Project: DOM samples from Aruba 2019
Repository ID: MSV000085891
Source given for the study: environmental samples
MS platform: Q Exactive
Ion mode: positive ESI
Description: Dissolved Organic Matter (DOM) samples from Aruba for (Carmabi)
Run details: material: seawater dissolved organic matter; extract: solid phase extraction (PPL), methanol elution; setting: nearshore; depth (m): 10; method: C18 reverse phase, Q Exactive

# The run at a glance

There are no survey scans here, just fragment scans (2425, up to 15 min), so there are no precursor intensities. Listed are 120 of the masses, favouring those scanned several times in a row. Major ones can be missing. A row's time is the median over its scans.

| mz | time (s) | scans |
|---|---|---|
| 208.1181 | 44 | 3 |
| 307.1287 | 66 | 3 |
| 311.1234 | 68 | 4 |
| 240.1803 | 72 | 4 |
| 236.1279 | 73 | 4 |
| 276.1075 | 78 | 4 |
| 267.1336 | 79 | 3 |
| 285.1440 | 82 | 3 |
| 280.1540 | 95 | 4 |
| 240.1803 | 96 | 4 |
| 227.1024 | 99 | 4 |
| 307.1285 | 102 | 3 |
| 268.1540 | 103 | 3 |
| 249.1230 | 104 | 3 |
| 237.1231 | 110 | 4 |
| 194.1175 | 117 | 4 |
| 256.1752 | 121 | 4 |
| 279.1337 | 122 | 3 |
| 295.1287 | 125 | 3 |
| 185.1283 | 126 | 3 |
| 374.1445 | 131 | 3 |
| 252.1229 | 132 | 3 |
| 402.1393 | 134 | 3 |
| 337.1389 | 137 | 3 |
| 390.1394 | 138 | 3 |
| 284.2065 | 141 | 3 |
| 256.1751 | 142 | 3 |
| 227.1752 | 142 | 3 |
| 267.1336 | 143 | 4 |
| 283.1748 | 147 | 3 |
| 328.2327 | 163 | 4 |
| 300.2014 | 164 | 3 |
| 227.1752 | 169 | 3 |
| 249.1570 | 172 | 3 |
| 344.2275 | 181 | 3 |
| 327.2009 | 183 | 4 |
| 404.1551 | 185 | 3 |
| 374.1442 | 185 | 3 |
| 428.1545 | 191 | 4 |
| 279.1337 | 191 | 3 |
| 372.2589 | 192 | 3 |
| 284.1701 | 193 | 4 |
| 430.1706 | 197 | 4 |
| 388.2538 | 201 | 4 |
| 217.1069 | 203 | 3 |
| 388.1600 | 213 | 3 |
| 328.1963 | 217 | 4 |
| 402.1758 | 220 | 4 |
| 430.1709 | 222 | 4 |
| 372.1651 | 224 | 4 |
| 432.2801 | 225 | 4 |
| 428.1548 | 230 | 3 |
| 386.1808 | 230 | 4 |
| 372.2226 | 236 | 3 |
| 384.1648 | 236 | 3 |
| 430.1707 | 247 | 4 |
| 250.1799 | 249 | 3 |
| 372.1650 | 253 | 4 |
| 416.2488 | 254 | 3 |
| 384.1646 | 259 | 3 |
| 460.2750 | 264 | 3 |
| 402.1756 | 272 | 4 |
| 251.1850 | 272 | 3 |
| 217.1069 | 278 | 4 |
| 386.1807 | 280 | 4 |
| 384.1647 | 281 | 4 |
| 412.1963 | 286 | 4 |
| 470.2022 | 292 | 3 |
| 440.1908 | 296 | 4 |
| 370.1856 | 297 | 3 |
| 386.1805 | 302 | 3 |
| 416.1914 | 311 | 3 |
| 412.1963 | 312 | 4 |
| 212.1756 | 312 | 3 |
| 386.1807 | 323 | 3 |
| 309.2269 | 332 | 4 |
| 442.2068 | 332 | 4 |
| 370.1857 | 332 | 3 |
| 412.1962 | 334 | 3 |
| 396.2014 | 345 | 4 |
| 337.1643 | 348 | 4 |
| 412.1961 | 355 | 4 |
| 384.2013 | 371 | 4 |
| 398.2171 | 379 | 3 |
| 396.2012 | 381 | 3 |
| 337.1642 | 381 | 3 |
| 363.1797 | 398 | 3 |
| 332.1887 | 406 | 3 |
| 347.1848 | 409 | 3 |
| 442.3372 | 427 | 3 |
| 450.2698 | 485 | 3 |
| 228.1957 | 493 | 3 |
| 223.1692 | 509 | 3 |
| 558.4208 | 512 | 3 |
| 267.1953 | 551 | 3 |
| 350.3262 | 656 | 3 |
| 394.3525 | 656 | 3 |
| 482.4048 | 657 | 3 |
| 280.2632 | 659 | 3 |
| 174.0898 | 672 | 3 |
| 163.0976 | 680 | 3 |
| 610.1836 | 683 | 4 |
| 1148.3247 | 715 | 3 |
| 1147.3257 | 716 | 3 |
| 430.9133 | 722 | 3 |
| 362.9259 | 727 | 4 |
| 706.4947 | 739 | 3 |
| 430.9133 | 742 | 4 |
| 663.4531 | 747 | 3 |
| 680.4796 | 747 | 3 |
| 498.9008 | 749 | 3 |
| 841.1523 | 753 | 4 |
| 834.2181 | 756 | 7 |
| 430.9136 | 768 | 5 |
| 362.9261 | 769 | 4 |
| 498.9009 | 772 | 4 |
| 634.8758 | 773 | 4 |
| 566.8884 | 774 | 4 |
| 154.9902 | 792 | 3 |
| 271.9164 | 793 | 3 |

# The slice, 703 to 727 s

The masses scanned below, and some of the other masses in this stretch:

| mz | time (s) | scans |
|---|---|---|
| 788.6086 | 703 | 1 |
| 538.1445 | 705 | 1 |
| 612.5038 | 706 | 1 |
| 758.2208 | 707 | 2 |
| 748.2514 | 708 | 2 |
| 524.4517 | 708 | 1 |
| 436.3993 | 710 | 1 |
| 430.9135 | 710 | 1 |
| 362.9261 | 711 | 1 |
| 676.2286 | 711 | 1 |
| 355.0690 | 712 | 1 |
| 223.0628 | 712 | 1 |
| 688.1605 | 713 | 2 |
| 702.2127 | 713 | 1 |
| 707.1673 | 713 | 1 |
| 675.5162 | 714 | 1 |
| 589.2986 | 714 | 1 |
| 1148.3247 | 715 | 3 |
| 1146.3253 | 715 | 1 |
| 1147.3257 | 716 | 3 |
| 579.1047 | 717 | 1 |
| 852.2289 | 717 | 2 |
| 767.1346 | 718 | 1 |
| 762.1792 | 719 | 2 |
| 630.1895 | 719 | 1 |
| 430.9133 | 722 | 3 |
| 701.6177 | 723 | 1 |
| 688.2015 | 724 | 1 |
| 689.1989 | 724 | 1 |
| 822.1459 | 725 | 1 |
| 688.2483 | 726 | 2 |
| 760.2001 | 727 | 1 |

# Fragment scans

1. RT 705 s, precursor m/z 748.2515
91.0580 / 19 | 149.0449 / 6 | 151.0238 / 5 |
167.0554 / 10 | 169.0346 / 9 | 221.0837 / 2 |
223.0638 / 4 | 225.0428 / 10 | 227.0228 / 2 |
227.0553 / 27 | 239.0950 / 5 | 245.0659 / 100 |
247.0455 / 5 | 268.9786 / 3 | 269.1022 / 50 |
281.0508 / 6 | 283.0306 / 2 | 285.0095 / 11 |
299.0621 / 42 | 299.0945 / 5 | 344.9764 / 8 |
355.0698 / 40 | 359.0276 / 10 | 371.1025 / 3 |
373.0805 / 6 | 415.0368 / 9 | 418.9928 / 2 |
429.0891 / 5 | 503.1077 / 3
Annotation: Reads as siloxane background ion. (p = 0.95)

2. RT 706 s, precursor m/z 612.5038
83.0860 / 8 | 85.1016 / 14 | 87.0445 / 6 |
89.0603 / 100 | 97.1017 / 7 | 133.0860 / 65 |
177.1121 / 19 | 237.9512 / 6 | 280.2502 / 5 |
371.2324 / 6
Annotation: [M+NH4]+ of C32H66O9; a weak lead is CCCCCCCCCCCCCCCCOCCOCCOCCOCCOCCOCCOCCOCCO or something close to it. (p = 0.53).
Annotated peaks:
97.1017: C7H13+
87.0445: C4H7O2+
85.1016: C6H13+
83.0860: C6H11+

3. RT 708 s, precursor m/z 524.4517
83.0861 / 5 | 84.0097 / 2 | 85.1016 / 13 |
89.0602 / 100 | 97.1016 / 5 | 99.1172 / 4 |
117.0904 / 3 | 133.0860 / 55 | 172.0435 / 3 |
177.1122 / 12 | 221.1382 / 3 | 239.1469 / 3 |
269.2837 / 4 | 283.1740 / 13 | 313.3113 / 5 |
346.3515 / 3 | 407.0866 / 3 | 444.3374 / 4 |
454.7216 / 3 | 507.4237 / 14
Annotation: [M+NH4]+ of C28H58O7; a weak lead is CCCCCCCCCCCCCCCCOCCOCCOCCOCCOCCOCCO or something close to it. (p = 0.56).
Annotated peaks:
97.1016: C7H13+
85.1016: C6H13+
83.0861: C6H11+

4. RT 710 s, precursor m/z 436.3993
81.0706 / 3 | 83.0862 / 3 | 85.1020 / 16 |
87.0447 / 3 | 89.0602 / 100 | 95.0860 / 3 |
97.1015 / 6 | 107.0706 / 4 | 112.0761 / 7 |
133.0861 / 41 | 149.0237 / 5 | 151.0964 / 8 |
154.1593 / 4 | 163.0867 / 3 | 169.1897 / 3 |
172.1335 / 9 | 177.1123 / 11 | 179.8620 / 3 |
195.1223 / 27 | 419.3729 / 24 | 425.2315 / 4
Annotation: [M+NH4]+ of C24H50O5; probably 2-[2-[2-(2-hexadecoxyethoxy)ethoxy]ethoxy]ethanol, CCCCCCCCCCCCCCCCOCCOCCOCCOCCO or a near isomer. (p = 0.72).
Annotated peaks:
419.3729: C24H51O5+ (NH3 lost)
195.1223: C8H19O5+
172.1335: C9H18NO2+
154.1593: C10H20N+
151.0964: C6H15O4+
97.1015: C7H13+
85.1020: C6H13+

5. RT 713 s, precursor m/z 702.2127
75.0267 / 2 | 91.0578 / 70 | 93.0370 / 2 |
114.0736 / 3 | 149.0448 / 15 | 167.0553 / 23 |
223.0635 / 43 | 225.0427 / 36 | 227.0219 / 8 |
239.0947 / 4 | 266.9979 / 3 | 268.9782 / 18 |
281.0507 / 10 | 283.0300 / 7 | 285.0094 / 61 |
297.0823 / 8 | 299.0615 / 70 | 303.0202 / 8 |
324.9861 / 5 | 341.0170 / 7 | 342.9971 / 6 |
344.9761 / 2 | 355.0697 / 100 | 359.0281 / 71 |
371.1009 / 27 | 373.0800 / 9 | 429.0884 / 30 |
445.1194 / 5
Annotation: Reads as siloxane background ion. (p = 0.95)

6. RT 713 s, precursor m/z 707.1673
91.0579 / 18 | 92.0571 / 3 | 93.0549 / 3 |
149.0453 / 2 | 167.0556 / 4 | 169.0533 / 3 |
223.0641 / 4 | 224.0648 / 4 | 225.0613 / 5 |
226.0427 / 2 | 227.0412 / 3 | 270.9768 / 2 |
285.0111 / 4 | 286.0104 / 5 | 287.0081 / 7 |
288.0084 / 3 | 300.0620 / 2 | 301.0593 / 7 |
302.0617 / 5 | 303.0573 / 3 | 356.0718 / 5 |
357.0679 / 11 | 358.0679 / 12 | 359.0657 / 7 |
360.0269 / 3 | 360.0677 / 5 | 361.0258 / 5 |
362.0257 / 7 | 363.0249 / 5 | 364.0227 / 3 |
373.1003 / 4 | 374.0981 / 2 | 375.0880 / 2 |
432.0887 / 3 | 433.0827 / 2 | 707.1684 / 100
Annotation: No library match. No confident formula. By mass alone: 93.0549 C3H9O3+.

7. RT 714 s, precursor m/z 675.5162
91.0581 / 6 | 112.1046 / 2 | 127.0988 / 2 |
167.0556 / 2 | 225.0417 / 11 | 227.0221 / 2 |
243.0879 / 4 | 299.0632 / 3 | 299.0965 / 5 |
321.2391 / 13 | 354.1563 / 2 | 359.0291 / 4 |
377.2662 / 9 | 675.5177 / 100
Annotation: The ion is C39H72NaO7+. A better scan would help confirm this.

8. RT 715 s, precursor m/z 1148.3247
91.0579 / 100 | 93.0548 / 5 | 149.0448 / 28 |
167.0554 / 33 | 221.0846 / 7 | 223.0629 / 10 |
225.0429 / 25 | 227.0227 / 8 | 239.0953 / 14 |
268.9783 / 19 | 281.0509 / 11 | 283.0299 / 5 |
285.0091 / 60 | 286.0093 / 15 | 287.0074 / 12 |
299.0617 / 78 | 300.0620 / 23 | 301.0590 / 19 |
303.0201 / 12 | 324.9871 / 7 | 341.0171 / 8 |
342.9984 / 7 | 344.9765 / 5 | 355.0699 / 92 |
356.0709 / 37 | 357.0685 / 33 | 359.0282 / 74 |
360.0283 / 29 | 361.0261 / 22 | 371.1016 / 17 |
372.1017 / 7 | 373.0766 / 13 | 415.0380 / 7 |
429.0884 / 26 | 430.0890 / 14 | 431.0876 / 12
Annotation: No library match. No confident formula. By mass alone: 149.0448 C5H9O5+, 93.0548 C3H9O3+.

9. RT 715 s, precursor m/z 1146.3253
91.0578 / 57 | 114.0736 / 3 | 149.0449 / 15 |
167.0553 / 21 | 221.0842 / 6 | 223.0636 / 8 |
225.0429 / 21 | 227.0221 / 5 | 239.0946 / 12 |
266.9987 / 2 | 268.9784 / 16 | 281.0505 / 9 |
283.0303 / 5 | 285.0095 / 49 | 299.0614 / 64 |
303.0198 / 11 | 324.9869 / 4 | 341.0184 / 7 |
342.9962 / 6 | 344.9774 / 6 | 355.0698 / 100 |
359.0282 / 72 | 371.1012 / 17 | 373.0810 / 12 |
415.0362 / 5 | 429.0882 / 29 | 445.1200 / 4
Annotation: Reads as siloxane background ion. (p = 0.95)

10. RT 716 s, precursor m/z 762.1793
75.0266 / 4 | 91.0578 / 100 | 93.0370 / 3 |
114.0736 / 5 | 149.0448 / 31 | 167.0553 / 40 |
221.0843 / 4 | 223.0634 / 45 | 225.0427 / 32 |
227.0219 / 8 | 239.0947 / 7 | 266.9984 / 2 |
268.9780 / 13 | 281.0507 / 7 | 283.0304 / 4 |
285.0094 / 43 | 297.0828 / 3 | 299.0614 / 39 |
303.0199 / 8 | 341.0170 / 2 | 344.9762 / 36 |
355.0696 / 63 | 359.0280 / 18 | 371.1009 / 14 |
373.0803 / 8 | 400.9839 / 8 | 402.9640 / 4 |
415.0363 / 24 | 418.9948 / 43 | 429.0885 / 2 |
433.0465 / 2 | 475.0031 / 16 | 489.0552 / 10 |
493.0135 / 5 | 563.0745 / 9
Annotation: Reads as siloxane background ion. (p = 0.95)

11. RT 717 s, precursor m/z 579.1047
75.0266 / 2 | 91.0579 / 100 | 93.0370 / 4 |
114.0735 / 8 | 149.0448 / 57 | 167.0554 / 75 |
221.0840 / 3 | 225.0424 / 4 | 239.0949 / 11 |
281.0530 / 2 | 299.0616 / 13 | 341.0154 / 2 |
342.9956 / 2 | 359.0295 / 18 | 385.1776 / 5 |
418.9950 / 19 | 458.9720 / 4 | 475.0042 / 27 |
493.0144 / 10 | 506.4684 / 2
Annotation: Reads as siloxane background ion. (p = 0.95)

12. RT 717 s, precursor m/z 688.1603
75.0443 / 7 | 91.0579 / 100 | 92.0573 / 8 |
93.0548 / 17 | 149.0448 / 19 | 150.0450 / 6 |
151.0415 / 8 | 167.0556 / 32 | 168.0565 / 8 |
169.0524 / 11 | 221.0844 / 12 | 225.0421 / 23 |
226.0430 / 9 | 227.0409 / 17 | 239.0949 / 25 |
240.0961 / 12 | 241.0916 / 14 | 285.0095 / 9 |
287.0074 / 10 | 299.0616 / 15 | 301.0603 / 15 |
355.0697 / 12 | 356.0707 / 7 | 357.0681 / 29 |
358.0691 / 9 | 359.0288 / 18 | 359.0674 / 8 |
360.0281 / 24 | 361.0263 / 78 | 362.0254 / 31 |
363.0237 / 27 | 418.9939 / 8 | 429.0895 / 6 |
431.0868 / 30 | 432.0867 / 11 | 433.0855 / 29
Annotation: Reads as siloxane background ion. (p = 0.95)

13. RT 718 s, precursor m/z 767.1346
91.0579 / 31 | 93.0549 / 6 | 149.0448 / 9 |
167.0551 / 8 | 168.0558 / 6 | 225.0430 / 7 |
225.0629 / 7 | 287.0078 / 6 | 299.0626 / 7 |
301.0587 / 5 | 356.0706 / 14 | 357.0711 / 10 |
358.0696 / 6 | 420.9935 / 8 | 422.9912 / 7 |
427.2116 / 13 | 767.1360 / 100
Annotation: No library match. No confident formula. By mass alone: 168.0558 C10H6N3+, 149.0448 C5H9O5+, 93.0549 C3H9O3+.

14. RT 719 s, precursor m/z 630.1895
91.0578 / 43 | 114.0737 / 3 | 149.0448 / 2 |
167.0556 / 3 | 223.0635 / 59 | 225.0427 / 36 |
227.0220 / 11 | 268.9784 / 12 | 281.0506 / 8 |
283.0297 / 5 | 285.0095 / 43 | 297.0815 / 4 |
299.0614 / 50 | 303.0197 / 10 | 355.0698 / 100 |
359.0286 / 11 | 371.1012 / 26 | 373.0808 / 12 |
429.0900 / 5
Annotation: Reads as siloxane background ion. (p = 0.95)

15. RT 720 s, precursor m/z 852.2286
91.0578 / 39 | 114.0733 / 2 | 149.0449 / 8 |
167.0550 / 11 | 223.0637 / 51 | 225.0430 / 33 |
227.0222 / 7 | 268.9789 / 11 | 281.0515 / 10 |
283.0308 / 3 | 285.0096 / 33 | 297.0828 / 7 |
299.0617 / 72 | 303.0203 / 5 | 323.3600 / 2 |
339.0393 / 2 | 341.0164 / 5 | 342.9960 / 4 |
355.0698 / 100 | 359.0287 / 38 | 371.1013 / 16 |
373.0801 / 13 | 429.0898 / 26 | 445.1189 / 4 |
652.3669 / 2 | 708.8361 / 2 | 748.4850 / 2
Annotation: Reads as siloxane background ion. (p = 0.95)

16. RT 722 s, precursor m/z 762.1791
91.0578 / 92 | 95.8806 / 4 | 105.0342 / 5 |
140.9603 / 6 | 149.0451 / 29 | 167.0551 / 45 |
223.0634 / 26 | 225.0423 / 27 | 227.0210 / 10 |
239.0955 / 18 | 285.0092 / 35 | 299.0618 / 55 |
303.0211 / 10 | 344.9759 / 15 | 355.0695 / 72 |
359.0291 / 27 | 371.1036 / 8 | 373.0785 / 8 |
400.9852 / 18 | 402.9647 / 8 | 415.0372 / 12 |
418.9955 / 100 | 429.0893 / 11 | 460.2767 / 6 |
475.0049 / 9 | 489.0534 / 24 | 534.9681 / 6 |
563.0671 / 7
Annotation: Reads as siloxane background ion. (p = 0.95)

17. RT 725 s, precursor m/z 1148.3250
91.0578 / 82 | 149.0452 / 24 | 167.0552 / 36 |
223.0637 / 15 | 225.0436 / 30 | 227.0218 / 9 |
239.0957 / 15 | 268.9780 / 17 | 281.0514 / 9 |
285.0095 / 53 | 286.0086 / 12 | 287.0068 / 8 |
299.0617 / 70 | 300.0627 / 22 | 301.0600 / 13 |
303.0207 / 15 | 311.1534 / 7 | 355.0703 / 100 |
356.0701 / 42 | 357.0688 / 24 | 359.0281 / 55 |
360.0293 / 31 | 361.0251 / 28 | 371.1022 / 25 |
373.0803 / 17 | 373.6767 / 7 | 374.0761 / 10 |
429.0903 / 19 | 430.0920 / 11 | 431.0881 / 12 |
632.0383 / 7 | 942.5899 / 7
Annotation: Reads as siloxane background ion. (p = 0.95)

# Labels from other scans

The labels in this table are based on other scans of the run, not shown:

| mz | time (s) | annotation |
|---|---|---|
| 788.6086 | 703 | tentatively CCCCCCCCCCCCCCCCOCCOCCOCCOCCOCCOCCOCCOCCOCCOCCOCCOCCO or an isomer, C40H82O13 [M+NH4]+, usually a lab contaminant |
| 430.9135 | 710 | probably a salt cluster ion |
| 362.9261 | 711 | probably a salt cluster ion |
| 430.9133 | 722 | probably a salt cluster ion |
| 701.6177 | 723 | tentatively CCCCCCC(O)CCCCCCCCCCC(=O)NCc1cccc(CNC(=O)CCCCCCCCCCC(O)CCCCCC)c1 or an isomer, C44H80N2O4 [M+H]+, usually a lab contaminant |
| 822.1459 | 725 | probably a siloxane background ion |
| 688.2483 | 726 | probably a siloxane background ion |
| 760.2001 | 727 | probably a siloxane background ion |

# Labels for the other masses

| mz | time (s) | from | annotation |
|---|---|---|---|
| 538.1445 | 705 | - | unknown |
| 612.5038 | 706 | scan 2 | tentatively CCCCCCCCCCCCCCCCOCCOCCOCCOCCOCCOCCOCCOCCO or an isomer, C32H66O9 [M+NH4]+, usually a lab contaminant |
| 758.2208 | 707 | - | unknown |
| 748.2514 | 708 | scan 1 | probably a siloxane background ion |
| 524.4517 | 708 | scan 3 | tentatively CCCCCCCCCCCCCCCCOCCOCCOCCOCCOCCOCCO or an isomer, C28H58O7 [M+NH4]+, usually a lab contaminant |
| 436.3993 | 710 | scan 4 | likely 2-[2-[2-(2-hexadecoxyethoxy)ethoxy]ethoxy]ethanol or an isomer, C24H50O5 [M+NH4]+, usually a lab contaminant |
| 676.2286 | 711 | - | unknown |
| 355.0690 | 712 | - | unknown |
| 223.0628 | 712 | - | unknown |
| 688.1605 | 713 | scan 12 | probably a siloxane background ion |
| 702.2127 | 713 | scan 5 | probably a siloxane background ion |
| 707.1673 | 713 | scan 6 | unknown |
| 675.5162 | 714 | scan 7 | probably C39H72NaO7+ |
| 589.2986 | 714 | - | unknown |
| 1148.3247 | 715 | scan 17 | probably a siloxane background ion |
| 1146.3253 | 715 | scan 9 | probably a siloxane background ion |
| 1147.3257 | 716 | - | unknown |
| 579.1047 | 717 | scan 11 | probably a siloxane background ion |
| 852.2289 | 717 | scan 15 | probably a siloxane background ion |
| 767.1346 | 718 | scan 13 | unknown |
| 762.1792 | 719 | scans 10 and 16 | probably a siloxane background ion |
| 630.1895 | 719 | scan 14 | probably a siloxane background ion |
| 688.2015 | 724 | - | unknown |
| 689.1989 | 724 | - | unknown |